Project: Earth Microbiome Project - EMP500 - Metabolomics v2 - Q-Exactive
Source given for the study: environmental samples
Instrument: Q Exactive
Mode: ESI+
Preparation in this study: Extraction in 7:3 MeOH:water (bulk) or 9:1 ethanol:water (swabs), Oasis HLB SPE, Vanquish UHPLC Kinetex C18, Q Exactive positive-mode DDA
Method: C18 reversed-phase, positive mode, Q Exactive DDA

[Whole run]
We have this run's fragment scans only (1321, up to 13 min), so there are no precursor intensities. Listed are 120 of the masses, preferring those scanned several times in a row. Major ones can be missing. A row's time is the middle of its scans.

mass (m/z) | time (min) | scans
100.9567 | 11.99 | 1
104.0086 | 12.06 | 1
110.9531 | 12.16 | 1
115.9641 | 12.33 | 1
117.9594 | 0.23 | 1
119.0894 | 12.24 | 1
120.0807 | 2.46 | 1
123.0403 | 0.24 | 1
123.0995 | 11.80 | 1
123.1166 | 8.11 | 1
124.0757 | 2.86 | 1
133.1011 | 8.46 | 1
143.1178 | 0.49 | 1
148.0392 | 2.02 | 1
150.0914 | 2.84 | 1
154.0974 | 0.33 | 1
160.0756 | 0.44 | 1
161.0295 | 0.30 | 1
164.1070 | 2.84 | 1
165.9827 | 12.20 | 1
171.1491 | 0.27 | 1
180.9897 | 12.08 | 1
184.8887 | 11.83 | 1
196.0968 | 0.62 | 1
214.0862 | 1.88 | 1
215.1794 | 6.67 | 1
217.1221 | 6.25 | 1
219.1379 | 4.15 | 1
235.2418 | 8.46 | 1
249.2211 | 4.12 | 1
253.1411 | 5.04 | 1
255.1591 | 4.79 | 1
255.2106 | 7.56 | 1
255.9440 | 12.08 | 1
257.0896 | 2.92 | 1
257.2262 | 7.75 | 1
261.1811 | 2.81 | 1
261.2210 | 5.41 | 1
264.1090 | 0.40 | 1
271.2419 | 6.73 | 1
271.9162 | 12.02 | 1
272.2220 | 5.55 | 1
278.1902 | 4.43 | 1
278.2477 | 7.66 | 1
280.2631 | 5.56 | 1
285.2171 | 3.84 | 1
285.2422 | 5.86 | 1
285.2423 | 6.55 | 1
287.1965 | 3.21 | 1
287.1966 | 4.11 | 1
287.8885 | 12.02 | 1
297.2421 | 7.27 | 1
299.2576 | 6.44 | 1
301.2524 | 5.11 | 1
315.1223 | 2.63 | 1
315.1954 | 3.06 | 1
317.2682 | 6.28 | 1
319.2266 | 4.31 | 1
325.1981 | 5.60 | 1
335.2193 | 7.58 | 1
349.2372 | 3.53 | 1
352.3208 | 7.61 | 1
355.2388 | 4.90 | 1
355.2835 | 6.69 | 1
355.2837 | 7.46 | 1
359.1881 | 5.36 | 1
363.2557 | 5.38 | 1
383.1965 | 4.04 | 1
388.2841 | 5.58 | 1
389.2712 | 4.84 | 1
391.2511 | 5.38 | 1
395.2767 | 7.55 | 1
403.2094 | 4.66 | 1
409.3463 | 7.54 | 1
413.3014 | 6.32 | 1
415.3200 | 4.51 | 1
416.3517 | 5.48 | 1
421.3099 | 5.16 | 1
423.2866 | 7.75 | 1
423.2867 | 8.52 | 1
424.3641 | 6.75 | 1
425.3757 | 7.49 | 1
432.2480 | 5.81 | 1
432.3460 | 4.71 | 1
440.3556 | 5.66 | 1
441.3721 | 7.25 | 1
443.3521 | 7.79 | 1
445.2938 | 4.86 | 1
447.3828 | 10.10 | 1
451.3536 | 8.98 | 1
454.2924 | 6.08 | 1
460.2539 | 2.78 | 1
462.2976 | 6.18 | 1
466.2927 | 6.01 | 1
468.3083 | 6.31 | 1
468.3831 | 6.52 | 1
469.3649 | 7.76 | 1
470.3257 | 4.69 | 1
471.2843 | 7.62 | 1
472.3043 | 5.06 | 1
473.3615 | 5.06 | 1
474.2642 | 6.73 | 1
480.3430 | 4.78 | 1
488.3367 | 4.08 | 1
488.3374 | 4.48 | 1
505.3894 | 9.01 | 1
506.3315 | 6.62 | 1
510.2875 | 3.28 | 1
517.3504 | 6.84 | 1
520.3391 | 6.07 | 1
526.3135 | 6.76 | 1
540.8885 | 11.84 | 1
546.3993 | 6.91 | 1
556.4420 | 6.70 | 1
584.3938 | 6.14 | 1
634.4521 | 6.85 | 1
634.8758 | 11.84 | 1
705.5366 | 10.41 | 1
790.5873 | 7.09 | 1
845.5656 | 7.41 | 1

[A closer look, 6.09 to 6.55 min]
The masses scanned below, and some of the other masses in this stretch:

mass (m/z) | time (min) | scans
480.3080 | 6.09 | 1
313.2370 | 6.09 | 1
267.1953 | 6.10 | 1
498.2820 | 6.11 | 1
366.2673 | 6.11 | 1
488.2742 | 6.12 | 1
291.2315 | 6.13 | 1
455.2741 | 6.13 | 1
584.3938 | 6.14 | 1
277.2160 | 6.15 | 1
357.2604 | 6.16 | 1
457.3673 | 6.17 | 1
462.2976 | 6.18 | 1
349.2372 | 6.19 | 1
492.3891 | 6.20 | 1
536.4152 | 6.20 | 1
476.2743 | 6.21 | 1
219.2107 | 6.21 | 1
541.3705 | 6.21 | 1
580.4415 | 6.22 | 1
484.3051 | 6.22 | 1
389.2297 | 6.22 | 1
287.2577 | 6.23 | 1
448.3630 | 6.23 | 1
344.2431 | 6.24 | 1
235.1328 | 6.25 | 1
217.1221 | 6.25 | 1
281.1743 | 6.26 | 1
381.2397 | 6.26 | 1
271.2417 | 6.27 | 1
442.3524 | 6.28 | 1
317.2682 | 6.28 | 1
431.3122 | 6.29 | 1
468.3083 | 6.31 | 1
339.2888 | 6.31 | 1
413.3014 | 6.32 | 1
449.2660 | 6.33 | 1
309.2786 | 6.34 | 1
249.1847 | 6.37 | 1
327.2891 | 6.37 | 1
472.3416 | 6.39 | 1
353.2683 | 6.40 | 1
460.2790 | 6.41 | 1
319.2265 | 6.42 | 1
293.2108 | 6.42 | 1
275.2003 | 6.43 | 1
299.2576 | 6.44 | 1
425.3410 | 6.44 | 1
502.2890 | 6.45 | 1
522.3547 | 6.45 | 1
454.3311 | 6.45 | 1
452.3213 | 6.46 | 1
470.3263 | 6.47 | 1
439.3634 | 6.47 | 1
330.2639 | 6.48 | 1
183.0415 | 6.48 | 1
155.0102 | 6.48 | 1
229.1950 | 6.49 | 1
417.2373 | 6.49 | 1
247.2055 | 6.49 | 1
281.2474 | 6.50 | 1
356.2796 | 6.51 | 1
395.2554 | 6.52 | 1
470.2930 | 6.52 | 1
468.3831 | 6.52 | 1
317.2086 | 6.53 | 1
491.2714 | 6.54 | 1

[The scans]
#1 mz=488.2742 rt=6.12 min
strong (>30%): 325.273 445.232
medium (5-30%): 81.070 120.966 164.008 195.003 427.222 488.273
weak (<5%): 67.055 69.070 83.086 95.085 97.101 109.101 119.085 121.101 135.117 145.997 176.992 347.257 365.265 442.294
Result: C22H44NNaO7P+; most likely C22H44NO7P as [M+Na]+. No structure assigned. Class: Glycerophospholipids.
Peaks: 69.070: C5H9+; 81.070: C6H9+; 95.085: C7H11+; 97.101: C7H13+; 145.997: C2H6NNaO3P+; 164.008: C2H8NNaO4P+; 176.992: C3H7NaO5P+; 195.003: C3H9NaO6P+; 325.273: C20H37O3+; 427.222: C20H37NaO6P+ loss of C2H7NO; 445.232: C20H39NaO7P+ loss of C2H5N; 488.273: C22H44NNaO7P+ precursor

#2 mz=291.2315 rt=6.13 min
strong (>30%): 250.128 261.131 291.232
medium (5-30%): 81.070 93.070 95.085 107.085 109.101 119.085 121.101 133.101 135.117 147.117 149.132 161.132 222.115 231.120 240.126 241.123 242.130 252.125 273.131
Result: Composition C19H31O2+; not identified further. Some main peaks are unassigned, so the spectrum may be mixed.

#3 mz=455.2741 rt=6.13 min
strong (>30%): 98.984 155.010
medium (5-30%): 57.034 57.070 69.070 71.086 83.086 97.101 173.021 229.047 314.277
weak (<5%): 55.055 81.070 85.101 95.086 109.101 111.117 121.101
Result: Small ions: 97.101 C7H13+, 83.086 C6H11+, 71.086 C5H11+, 69.070 C5H9+, 57.070 C4H9+, 57.034 C3H5O+. No confident formula. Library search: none.

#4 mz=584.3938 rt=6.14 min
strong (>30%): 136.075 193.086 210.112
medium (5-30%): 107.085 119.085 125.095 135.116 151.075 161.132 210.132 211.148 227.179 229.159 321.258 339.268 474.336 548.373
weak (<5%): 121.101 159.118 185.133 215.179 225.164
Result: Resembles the [M+H]+ spectrum of Tyr-CDCA (CC(CCC(=O)NC(Cc1ccc(O)cc1)C(=O)O)C1CCC2C3C(O)CC4CC(O)CCC4(C)C3CCC12C, m/z 556.3633); the precursor differs by +C2H4. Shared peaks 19, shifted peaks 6. So [M+H]+ of C35H53NO6. The formula is firmer than the structure.
Peaks: 107.085: C8H11+; 119.085: C9H11+; 125.095: C8H13O+; 135.116: C10H15+; 136.075: C8H10NO+; 151.075: C9H11O2+; 161.132: C12H17+; 185.133: C14H17+; 193.086: C11H13O3+; 210.112: C11H16NO3+; 211.148: C16H19+; 215.179: C16H23+; 225.164: C17H21+; 227.179: C17H23+; 229.159: C16H21O+; 321.258: C24H33+; 339.268: C24H35O+; 548.373: C35H50NO4+ loss of 2 H2O

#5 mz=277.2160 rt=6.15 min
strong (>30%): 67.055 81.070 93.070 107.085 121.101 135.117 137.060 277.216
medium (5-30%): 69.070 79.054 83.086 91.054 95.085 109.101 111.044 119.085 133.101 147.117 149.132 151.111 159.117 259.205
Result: Composition C18H29O2+; not identified further. Class: Fatty Acyls.
Peaks: 67.055: C5H7+; 69.070: C5H9+; 79.054: C6H7+; 81.070: C6H9+; 83.086: C6H11+; 91.054: C7H7+; 93.070: C7H9+; 95.085: C7H11+; 107.085: C8H11+; 109.101: C8H13+; 111.044: C6H7O2+; 119.085: C9H11+; 133.101: C10H13+; 135.117: C10H15+; 137.060: C8H9O2+; 147.117: C11H15+; 149.132: C11H17+; 151.111: C10H15O+; 159.117: C12H15+; 259.205: C18H27O+ loss of H2O; 277.216: C18H29O2+ precursor

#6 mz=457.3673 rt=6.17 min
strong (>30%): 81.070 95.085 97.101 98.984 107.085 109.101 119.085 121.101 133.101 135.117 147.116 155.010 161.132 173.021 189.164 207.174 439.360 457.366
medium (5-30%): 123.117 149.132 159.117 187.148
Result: Composition C30H49O3+; not identified further.
Peaks: 81.070: C6H9+; 95.085: C7H11+; 97.101: C7H13+; 107.085: C8H11+; 109.101: C8H13+; 119.085: C9H11+; 123.117: C9H15+; 133.101: C10H13+; 135.117: C10H15+; 147.116: C11H15+; 149.132: C11H17+; 159.117: C12H15+; 161.132: C12H17+; 187.148: C14H19+; 189.164: C14H21+; 207.174: C14H23O+; 457.366: C30H49O3+ precursor
Possible structures for C30H48O3 [M+H]+ (probability): Katonic acid, CC1(C(=O)O)CCC2(C)CCC3(C)C(=CCC4C5(C)CCC(O)C(C)(C)C5CCC43C)C2C1 (0.09); Glycyrrhetol, CC1(CO)CCC2(C)CCC3(C)C(=CC(=O)C4C5(C)CCC(O)C(C)(C)C5CCC43C)C2C1 (0.05); other (0.86)

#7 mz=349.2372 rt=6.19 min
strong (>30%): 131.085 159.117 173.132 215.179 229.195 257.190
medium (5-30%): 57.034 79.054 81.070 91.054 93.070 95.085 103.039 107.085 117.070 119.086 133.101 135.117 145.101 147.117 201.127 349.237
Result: Composition C21H33O4+; not identified further.
Peaks: 57.034: C3H5O+; 79.054: C6H7+; 81.070: C6H9+; 91.054: C7H7+; 93.070: C7H9+; 95.085: C7H11+; 103.039: C4H7O3+; 107.085: C8H11+; 117.070: C9H9+; 119.086: C9H11+; 131.085: C10H11+; 133.101: C10H13+; 135.117: C10H15+; 145.101: C11H13+; 147.117: C11H15+; 159.117: C12H15+; 173.132: C13H17+; 201.127: C14H17O+; 215.179: C16H23+; 229.195: C17H25+; 257.190: C18H25O+ loss of C3H8O3; 349.237: C21H33O4+ precursor

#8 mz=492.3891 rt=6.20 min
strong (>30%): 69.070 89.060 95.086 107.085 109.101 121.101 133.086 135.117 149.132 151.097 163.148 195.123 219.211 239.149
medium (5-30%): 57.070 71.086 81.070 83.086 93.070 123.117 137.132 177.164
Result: C26H54NO7+; most likely C26H50O7 as [M+NH4]+. No structure assigned.
Peaks: 57.070: C4H9+; 69.070: C5H9+; 71.086: C5H11+; 81.070: C6H9+; 83.086: C6H11+; 93.070: C7H9+; 95.086: C7H11+; 107.085: C8H11+; 109.101: C8H13+; 123.117: C9H15+; 135.117: C10H15+; 137.132: C10H17+; 149.132: C11H17+; 151.097: C6H15O4+; 163.148: C12H19+; 177.164: C13H21+; 195.123: C8H19O5+; 219.211: C16H27+; 239.149: C10H23O6+

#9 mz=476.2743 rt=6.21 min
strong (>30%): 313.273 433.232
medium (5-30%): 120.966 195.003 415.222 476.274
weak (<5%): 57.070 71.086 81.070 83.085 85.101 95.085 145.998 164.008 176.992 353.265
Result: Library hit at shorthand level: LPE 16:0 | C21H44NO7P | [M+Na]+. Class: lysophosphatidylethanolamine.
Peaks: 57.070: C4H9+; 71.086: C5H11+; 81.070: C6H9+; 83.085: C6H11+; 85.101: C6H13+; 95.085: C7H11+; 145.998: C2H6NNaO3P+; 164.008: C2H8NNaO4P+; 176.992: C3H7NaO5P+; 195.003: C3H9NaO6P+; 313.273: C19H37O3+; 353.265: C19H38NaO4+; 415.222: C19H37NaO6P+ loss of C2H7NO; 433.232: C19H39NaO7P+ loss of C2H5N; 476.274: C21H44NNaO7P+ precursor

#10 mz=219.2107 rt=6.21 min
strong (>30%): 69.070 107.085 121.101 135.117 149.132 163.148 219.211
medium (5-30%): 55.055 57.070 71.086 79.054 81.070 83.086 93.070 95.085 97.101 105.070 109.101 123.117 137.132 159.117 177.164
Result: Composition C16H27+; not identified further.
Peaks: 55.055: C4H7+; 57.070: C4H9+; 69.070: C5H9+; 71.086: C5H11+; 79.054: C6H7+; 81.070: C6H9+; 83.086: C6H11+; 93.070: C7H9+; 95.085: C7H11+; 97.101: C7H13+; 105.070: C8H9+; 107.085: C8H11+; 109.101: C8H13+; 123.117: C9H15+ loss of C7H12; 135.117: C10H15+ loss of C6H12; 137.132: C10H17+ loss of C6H10; 149.132: C11H17+ loss of C5H10; 163.148: C12H19+ loss of C4H8; 177.164: C13H21+ loss of C3H6; 219.211: C16H27+ precursor

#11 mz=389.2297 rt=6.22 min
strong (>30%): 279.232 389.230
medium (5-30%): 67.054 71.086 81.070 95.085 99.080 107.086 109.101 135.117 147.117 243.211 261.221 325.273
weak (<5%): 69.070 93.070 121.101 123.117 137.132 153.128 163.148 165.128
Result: Tentative composition C21H34NaO5+.
Peaks: 67.054: C5H7+; 69.070: C5H9+; 71.086: C5H11+; 81.070: C6H9+; 93.070: C7H9+; 95.085: C7H11+; 99.080: C6H11O+; 107.086: C8H11+; 109.101: C8H13+; 123.117: C9H15+; 135.117: C10H15+; 137.132: C10H17+; 147.117: C11H15+; 153.128: C10H17O+; 163.148: C12H19+; 165.128: C11H17O+; 243.211: C18H27+; 261.221: C18H29O+; 279.232: C18H31O2+; 389.230: C21H34NaO5+ precursor

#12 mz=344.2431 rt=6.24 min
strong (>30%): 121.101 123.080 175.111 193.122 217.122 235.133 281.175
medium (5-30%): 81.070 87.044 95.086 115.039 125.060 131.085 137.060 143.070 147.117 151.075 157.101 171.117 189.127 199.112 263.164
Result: Small ions: 143.070 C7H11O3+, 137.060 C8H9O2+, 131.085 C10H11+, 125.060 C7H9O2+, 123.080 C8H11O+, 115.039 C5H7O3+, 95.086 C7H11+, 87.044 C4H7O2+, 81.070 C6H9+. Ranked ion formulas (unconfirmed): C18H34NO5+ 0.33. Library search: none.

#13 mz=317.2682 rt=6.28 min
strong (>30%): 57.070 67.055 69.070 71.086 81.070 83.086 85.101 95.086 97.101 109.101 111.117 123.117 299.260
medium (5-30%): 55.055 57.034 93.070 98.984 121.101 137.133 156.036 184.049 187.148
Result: Tentatively the lipid MG 15:0 (C18H36O4, [M+H]+).
Peaks: 55.055: C4H7+; 57.034: C3H5O+; 57.070: C4H9+; 67.055: C5H7+; 69.070: C5H9+; 71.086: C5H11+; 81.070: C6H9+; 83.086: C6H11+; 85.101: C6H13+; 93.070: C7H9+; 95.086: C7H11+; 97.101: C7H13+; 109.101: C8H13+; 111.117: C8H15+; 123.117: C9H15+; 137.133: C10H17+

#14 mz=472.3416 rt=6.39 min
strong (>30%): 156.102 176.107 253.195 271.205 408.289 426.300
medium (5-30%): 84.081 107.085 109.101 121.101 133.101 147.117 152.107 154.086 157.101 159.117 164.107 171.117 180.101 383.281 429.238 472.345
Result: Composition C29H46NO4+; not identified further. Class: Steroids and steroid derivatives.
Peaks: 84.081: C5H10N+; 107.085: C8H11+; 109.101: C8H13+; 133.101: C10H13+; 147.117: C11H15+; 152.107: C9H14NO+; 154.086: C8H12NO2+; 156.102: C8H14NO2+; 157.101: C12H13+; 159.117: C12H15+; 164.107: C10H14NO+; 171.117: C13H15+; 176.107: C11H14NO+; 180.101: C10H14NO2+; 253.195: C19H25+; 271.205: C19H27O+; 383.281: C25H37NO2+•; 408.289: C27H38NO2+; 426.300: C27H40NO3+ loss of C2H6O; 472.345: C29H46NO4+ precursor

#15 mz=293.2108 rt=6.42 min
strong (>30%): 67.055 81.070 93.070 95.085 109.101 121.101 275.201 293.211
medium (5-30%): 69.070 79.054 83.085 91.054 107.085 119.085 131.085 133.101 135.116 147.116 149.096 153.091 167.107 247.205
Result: Composition C18H29O3+; not identified further. Class: Fatty Acyls.
Peaks: 67.055: C5H7+; 69.070: C5H9+; 79.054: C6H7+; 81.070: C6H9+; 83.085: C6H11+; 91.054: C7H7+; 93.070: C7H9+; 95.085: C7H11+; 107.085: C8H11+; 109.101: C8H13+; 119.085: C9H11+; 131.085: C10H11+; 133.101: C10H13+; 135.116: C10H15+; 147.116: C11H15+; 149.096: C10H13O+; 153.091: C9H13O2+; 167.107: C10H15O2+; 247.205: C17H27O+ loss of CH2O2; 275.201: C18H27O2+ loss of H2O; 293.211: C18H29O3+ precursor

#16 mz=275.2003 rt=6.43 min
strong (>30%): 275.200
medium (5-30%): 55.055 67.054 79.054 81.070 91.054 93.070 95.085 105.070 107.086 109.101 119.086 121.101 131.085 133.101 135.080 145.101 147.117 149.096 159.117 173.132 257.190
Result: Composition C18H27O2+; not identified further. Class: Fatty Acyls.
Peaks: 55.055: C4H7+; 67.054: C5H7+; 79.054: C6H7+; 81.070: C6H9+; 91.054: C7H7+; 93.070: C7H9+; 95.085: C7H11+; 105.070: C8H9+; 107.086: C8H11+; 109.101: C8H13+; 119.086: C9H11+; 131.085: C10H11+; 133.101: C10H13+; 135.080: C9H11O+; 145.101: C11H13+; 147.117: C11H15+; 149.096: C10H13O+; 159.117: C12H15+; 173.132: C13H17+; 257.190: C18H25O+ loss of H2O; 275.200: C18H27O2+ precursor

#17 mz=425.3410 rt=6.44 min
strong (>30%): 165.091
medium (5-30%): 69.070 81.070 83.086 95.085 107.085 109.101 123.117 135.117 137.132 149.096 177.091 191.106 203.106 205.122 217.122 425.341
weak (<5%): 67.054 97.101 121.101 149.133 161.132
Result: C29H45O2+; most likely C29H44O2 as [M+H]+. No structure assigned. Class: Prenol lipids.
Peaks: 67.054: C5H7+; 69.070: C5H9+; 81.070: C6H9+; 83.086: C6H11+; 95.085: C7H11+; 97.101: C7H13+; 107.085: C8H11+; 109.101: C8H13+; 123.117: C9H15+; 135.117: C10H15+; 137.132: C10H17+; 149.096: C10H13O+; 149.133: C11H17+; 161.132: C12H17+; 165.091: C10H13O2+; 177.091: C11H13O2+; 191.106: C12H15O2+; 203.106: C13H15O2+; 205.122: C13H17O2+; 217.122: C14H17O2+; 425.341: C29H45O2+ precursor
Possible structures for C29H44O2 [M+H]+ (probability): alpha-Tocotrienol, CC(C)=CCCC(C)=CCCC(C)=CCCC1(C)CCc2c(C)c(O)c(C)c(C)c2O1 (0.51); C=CC(=C(C)CCC=C(C)CCCC(C)C)C1(C)CCc2c(C)c(O)c(C)c(C)c2O1 (0.03); other (0.46)

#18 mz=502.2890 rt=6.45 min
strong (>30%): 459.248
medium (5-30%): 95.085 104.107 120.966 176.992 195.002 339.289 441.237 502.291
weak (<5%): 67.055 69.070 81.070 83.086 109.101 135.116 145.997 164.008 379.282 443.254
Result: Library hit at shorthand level: LPE 18:1 | C23H46NO7P | [M+Na]+. Class: lysophosphatidylethanolamine.
Peaks: 145.997: C2H6NNaO3P+; 164.008: C2H8NNaO4P+; 176.992: C3H7NaO5P+; 195.002: C3H9NaO6P+; 339.289: C21H39O3+; 379.282: C21H40NaO4+; 441.237: C21H39NaO6P+ loss of C2H7NO; 459.248: C21H41NaO7P+ loss of C2H5N; 502.291: C23H46NNaO7P+ precursor

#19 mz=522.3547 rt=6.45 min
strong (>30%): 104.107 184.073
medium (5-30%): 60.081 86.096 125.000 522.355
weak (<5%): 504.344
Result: Level 3: LPC 18:1 | C26H52NO7P | [M+H]+.
Peaks: 60.081: C3H10N+; 86.096: C5H12N+; 104.107: C5H14NO+; 125.000: C2H6O4P+; 184.073: C5H15NO4P+; 504.344: C26H51NO6P+ loss of H2O; 522.355: C26H53NO7P+ precursor

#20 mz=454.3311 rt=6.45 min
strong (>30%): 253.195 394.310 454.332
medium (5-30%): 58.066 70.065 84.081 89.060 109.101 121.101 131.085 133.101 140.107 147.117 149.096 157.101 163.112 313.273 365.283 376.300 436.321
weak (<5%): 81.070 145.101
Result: C29H44NO3+; most likely C29H43NO3 as [M+H]+. No structure assigned. Class: Steroids and steroid derivatives.
Peaks: 58.066: C3H8N+; 70.065: C4H8N+; 84.081: C5H10N+; 109.101: C8H13+; 131.085: C10H11+; 133.101: C10H13+; 140.107: C8H14NO+; 145.101: C11H13+; 147.117: C11H15+; 149.096: C10H13O+; 157.101: C12H13+; 163.112: C11H15O+; 253.195: C19H25+; 313.273: C19H37O3+; 365.283: C26H37O+ loss of C3H7NO2; 376.300: C27H38N+ loss of C2H6O3; 394.310: C27H40NO+ loss of C2H4O2; 436.321: C29H42NO2+ loss of H2O; 454.332: C29H44NO3+ precursor
Possible structures for C29H43NO3 [M+H]+ (probability): C=C(C1CC(C(C)C)=NO1)C1CCC2C3CC=C4CC(OC(C)=O)CCC4(C)C3CCC12C (0.14); CC(=O)OC1CCC2(C)C(=CCC3C2CCC2(C)C3CC3OC4(C=CC(C)CN4)C(C)C32)C1 (in silico) (0.13); CC(=O)OC1CCC2(C)C(=CCC3C2CCC2(C)C(C(C)C(=O)C4=NCC(C)C4)CCC32)C1 (in silico) (0.03); other (0.70)

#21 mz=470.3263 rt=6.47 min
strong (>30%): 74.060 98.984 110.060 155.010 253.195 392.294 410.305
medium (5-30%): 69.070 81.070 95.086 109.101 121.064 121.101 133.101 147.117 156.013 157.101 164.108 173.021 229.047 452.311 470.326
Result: Tentative composition C29H44NO4+.
Peaks: 69.070: C5H9+; 74.060: C3H8NO+; 81.070: C6H9+; 95.086: C7H11+; 109.101: C8H13+; 110.060: C6H8NO+; 121.064: C8H9O+; 133.101: C10H13+; 147.117: C11H15+; 157.101: C12H13+; 164.108: C10H14NO+; 253.195: C19H25+; 392.294: C27H38NO+ loss of C2H6O3; 410.305: C27H40NO2+ loss of C2H4O2; 470.326: C29H44NO4+ precursor
Possible structures (probability): CC1CCC2(OC3CC4C5CC=C6CC(OC=O)CCC6(C)C5CCC4(C)C3C2C)N(C=O)C1 as [M+H]+ (0.15); CC(=O)OC1CC2C3CC=C4CC(O)CCC4(C)C3CCC2(C)C1C(C)C(=O)CCC(C)C=NO as [M+H-H2O]+ (0.10); other (0.75)

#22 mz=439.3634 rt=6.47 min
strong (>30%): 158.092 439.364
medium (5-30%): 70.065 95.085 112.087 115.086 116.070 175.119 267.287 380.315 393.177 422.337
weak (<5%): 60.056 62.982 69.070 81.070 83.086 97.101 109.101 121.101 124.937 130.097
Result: Tentatively the lipid FA 18:1 amide of arginine (C24H46N4O3, [M+H]+).
Peaks: 69.070: C5H9+; 70.065: C4H8N+; 81.070: C6H9+; 83.086: C6H11+; 95.085: C7H11+; 97.101: C7H13+; 109.101: C8H13+; 112.087: C5H10N3+; 115.086: C5H11N2O+; 116.070: C5H10NO2+; 130.097: C5H12N3O+; 158.092: C6H12N3O2+; 175.119: C6H15N4O2+; 380.315: C23H42NO3+ loss of CH5N3; 422.337: C24H44N3O3+ loss of NH3; 439.364: C24H47N4O3+ precursor

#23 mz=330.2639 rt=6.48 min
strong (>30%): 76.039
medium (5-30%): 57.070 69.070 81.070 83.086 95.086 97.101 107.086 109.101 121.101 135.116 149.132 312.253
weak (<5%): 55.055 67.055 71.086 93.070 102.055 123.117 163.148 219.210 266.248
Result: Putatively 3-hydroxyhexadecanoyl glycine (C18H35NO4, [M+H]+): CCCCCCCCCCCCCC(O)CC(=O)NCC(=O)O Chain, branch and double-bond positions are not determined. Class: Carboxylic acids and derivatives.
Peaks: 55.055: C4H7+; 57.070: C4H9+; 67.055: C5H7+; 69.070: C5H9+; 71.086: C5H11+; 76.039: C2H6NO2+; 81.070: C6H9+; 83.086: C6H11+; 93.070: C7H9+; 95.086: C7H11+; 97.101: C7H13+; 107.086: C8H11+; 109.101: C8H13+; 123.117: C9H15+; 135.116: C10H15+; 149.132: C11H17+; 163.148: C12H19+; 219.210: C16H27+; 266.248: C17H32NO+ loss of CH2O2 + H2O; 312.253: C18H34NO3+ loss of H2O

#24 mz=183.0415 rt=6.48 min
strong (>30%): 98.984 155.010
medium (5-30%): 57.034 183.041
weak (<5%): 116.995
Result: C5H12O5P+; most likely C5H11O5P as [M+H]+. No structure assigned. Class: Organic phosphoric acids and derivatives.
Peaks: 57.034: C3H5O+; 98.984: H4O4P+ loss of C5H8O; 155.010: C3H8O5P+ loss of C2H4; 183.041: C5H12O5P+ precursor
Possible structures for C5H11O5P [M+H]+ (probability): ethyl oxiran-2-ylmethyl hydrogen phosphate, CCOP(=O)(O)OCC1CO1 (0.30); CCOP1(=O)OCC(CO)O1 (in silico) (0.10); CCOP1(=O)OCC(O)CO1 (in silico) (0.03); other (0.57)

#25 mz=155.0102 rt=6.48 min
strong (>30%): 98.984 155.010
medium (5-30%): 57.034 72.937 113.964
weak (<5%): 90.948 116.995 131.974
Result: Composition C3H8O5P+; not identified further.
Peaks: 57.034: C3H5O+ loss of H3PO4; 98.984: H4O4P+ loss of C3H4O; 155.010: C3H8O5P+ precursor

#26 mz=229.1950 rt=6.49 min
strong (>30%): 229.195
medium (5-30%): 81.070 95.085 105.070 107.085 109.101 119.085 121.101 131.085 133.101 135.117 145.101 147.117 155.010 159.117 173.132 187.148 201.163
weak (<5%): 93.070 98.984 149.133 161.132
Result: Composition C17H25+; not identified further.
Peaks: 81.070: C6H9+; 93.070: C7H9+; 95.085: C7H11+; 105.070: C8H9+; 107.085: C8H11+; 109.101: C8H13+; 119.085: C9H11+; 131.085: C10H11+ loss of C7H14; 133.101: C10H13+ loss of C7H12; 135.117: C10H15+ loss of C7H10; 145.101: C11H13+ loss of C6H12; 147.117: C11H15+ loss of C6H10; 149.133: C11H17+ loss of C6H8; 159.117: C12H15+ loss of C5H10; 161.132: C12H17+ loss of C5H8; 173.132: C13H17+ loss of C4H8; 187.148: C14H19+ loss of C3H6; 201.163: C15H21+ loss of C2H4; 229.195: C17H25+ precursor

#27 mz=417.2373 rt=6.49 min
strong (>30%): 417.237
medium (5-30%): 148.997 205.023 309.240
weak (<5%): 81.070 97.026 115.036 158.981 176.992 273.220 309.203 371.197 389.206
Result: C19H39NaO6P+; most likely C19H39O6P as [M+Na]+. No structure assigned.
Peaks: 97.026: C3H6NaO2+; 115.036: C3H8NaO3+; 148.997: C2H7NaO4P+; 176.992: C3H7NaO5P+; 205.023: C5H11NaO5P+; 309.240: C17H34NaO3+; 389.206: C17H35NaO6P+ loss of C2H4; 417.237: C19H39NaO6P+ precursor

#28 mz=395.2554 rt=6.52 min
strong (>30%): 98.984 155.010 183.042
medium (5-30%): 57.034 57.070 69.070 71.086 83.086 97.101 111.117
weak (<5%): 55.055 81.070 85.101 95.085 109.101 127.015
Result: Elutes with scan 27, and the two masses fit one molecule, C19H39O6P, as [M+Na]+ there and [M+H]+ here. Tentatively the lipid LPA O-16:1 (C19H39O6P, [M+H]+).
Peaks: 57.034: C3H5O+; 57.070: C4H9+; 69.070: C5H9+; 71.086: C5H11+; 81.070: C6H9+; 83.086: C6H11+; 85.101: C6H13+; 97.101: C7H13+; 98.984: H4O4P+; 111.117: C8H15+; 127.015: C2H8O4P+; 155.010: C3H8O5P+; 183.042: C5H12O5P+

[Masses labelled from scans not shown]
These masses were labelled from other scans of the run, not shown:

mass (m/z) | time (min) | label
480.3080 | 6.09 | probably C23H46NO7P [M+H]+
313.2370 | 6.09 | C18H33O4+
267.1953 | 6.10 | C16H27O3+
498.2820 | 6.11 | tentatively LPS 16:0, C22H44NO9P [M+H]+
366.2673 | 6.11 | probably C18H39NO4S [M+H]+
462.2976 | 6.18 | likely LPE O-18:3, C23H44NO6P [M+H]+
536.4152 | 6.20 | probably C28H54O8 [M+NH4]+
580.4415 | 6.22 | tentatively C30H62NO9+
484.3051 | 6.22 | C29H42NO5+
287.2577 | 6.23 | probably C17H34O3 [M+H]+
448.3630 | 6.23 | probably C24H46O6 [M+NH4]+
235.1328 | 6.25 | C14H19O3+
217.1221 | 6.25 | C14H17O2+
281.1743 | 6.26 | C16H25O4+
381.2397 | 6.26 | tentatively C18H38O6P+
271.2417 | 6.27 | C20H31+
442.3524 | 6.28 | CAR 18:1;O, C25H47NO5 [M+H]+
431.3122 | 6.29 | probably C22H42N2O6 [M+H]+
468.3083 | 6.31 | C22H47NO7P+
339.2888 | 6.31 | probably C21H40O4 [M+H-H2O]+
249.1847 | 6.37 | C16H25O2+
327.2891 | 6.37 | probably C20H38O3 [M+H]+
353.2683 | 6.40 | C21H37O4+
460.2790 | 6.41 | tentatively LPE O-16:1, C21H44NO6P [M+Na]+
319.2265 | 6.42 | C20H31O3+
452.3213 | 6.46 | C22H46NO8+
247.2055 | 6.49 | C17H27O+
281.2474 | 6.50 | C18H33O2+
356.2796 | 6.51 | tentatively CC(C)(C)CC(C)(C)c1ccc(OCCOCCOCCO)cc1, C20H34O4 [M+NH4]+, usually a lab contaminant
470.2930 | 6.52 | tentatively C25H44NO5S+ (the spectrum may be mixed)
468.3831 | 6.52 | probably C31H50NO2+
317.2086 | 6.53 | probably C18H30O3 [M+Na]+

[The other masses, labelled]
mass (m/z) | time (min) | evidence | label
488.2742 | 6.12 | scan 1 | probably C22H44NO7P [M+Na]+
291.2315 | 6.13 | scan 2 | probably C19H31O2+ (the spectrum may be mixed)
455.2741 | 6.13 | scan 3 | unknown
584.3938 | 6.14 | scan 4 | probably C35H53NO6 [M+H]+
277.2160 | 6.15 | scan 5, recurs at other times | C18H29O2+ (perhaps background, or a peak's tail)
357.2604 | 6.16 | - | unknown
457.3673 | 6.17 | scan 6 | C30H49O3+
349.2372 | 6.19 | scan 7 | C21H33O4+
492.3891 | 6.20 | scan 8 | probably C26H50O7 [M+NH4]+
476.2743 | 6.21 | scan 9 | putatively LPE 16:0, C21H44NO7P [M+Na]+
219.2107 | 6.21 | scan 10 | C16H27+
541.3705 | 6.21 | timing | probably [M+Na]+ of the molecule that gives 536.4152 (C28H54O8)
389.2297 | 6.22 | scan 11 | tentatively C21H34NaO5+
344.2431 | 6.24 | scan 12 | unknown
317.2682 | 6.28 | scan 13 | tentatively MG 15:0, C18H36O4 [M+H]+
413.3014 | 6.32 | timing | probably [M+H-H2O]+ of the molecule that gives 431.3122 (C22H42N2O6)
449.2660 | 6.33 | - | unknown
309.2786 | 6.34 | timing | probably [M+H-H2O]+ of the molecule that gives 327.2891 (C20H38O3)
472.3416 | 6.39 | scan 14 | C29H46NO4+
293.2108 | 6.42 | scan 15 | C18H29O3+
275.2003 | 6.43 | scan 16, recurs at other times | C18H27O2+ (perhaps background, or a peak's tail)
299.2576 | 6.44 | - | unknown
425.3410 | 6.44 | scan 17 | probably C29H44O2 [M+H]+
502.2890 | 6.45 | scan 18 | putatively LPE 18:1, C23H46NO7P [M+Na]+
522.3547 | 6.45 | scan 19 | LPC 18:1, C26H52NO7P [M+H]+
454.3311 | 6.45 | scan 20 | probably C29H43NO3 [M+H]+
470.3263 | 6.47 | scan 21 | tentatively C29H44NO4+
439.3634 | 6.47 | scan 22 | tentatively FA 18:1 amide of arginine, C24H46N4O3 [M+H]+
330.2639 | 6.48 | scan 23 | putatively 3-hydroxyhexadecanoyl glycine or an isomer, C18H35NO4 [M+H]+
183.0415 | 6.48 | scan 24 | probably C5H11O5P [M+H]+
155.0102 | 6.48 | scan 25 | C3H8O5P+
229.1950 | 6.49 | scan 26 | C17H25+
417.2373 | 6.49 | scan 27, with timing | probably [M+Na]+ of the molecule that gives 395.2554 (tentatively LPA O-16:1)
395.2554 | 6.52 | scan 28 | tentatively LPA O-16:1, C19H39O6P [M+H]+
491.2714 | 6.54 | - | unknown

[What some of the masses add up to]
- At 6.20 min, 2 masses probably come from one molecule, C28H54O8: 536.4152 [M+NH4]+ and 541.3705 [M+Na]+.
- At 6.29 min, 2 masses probably come from one molecule, C22H42N2O6: 431.3122 [M+H]+ and 413.3014 [M+H-H2O]+.
- At 6.37 min, 2 masses probably come from one molecule, C20H38O3: 327.2891 [M+H]+ and 309.2786 [M+H-H2O]+.
- At 6.52 min, 2 masses probably come from one molecule, tentatively LPA O-16:1 (C19H39O6P): 395.2554 [M+H]+ and 417.2373 [M+Na]+.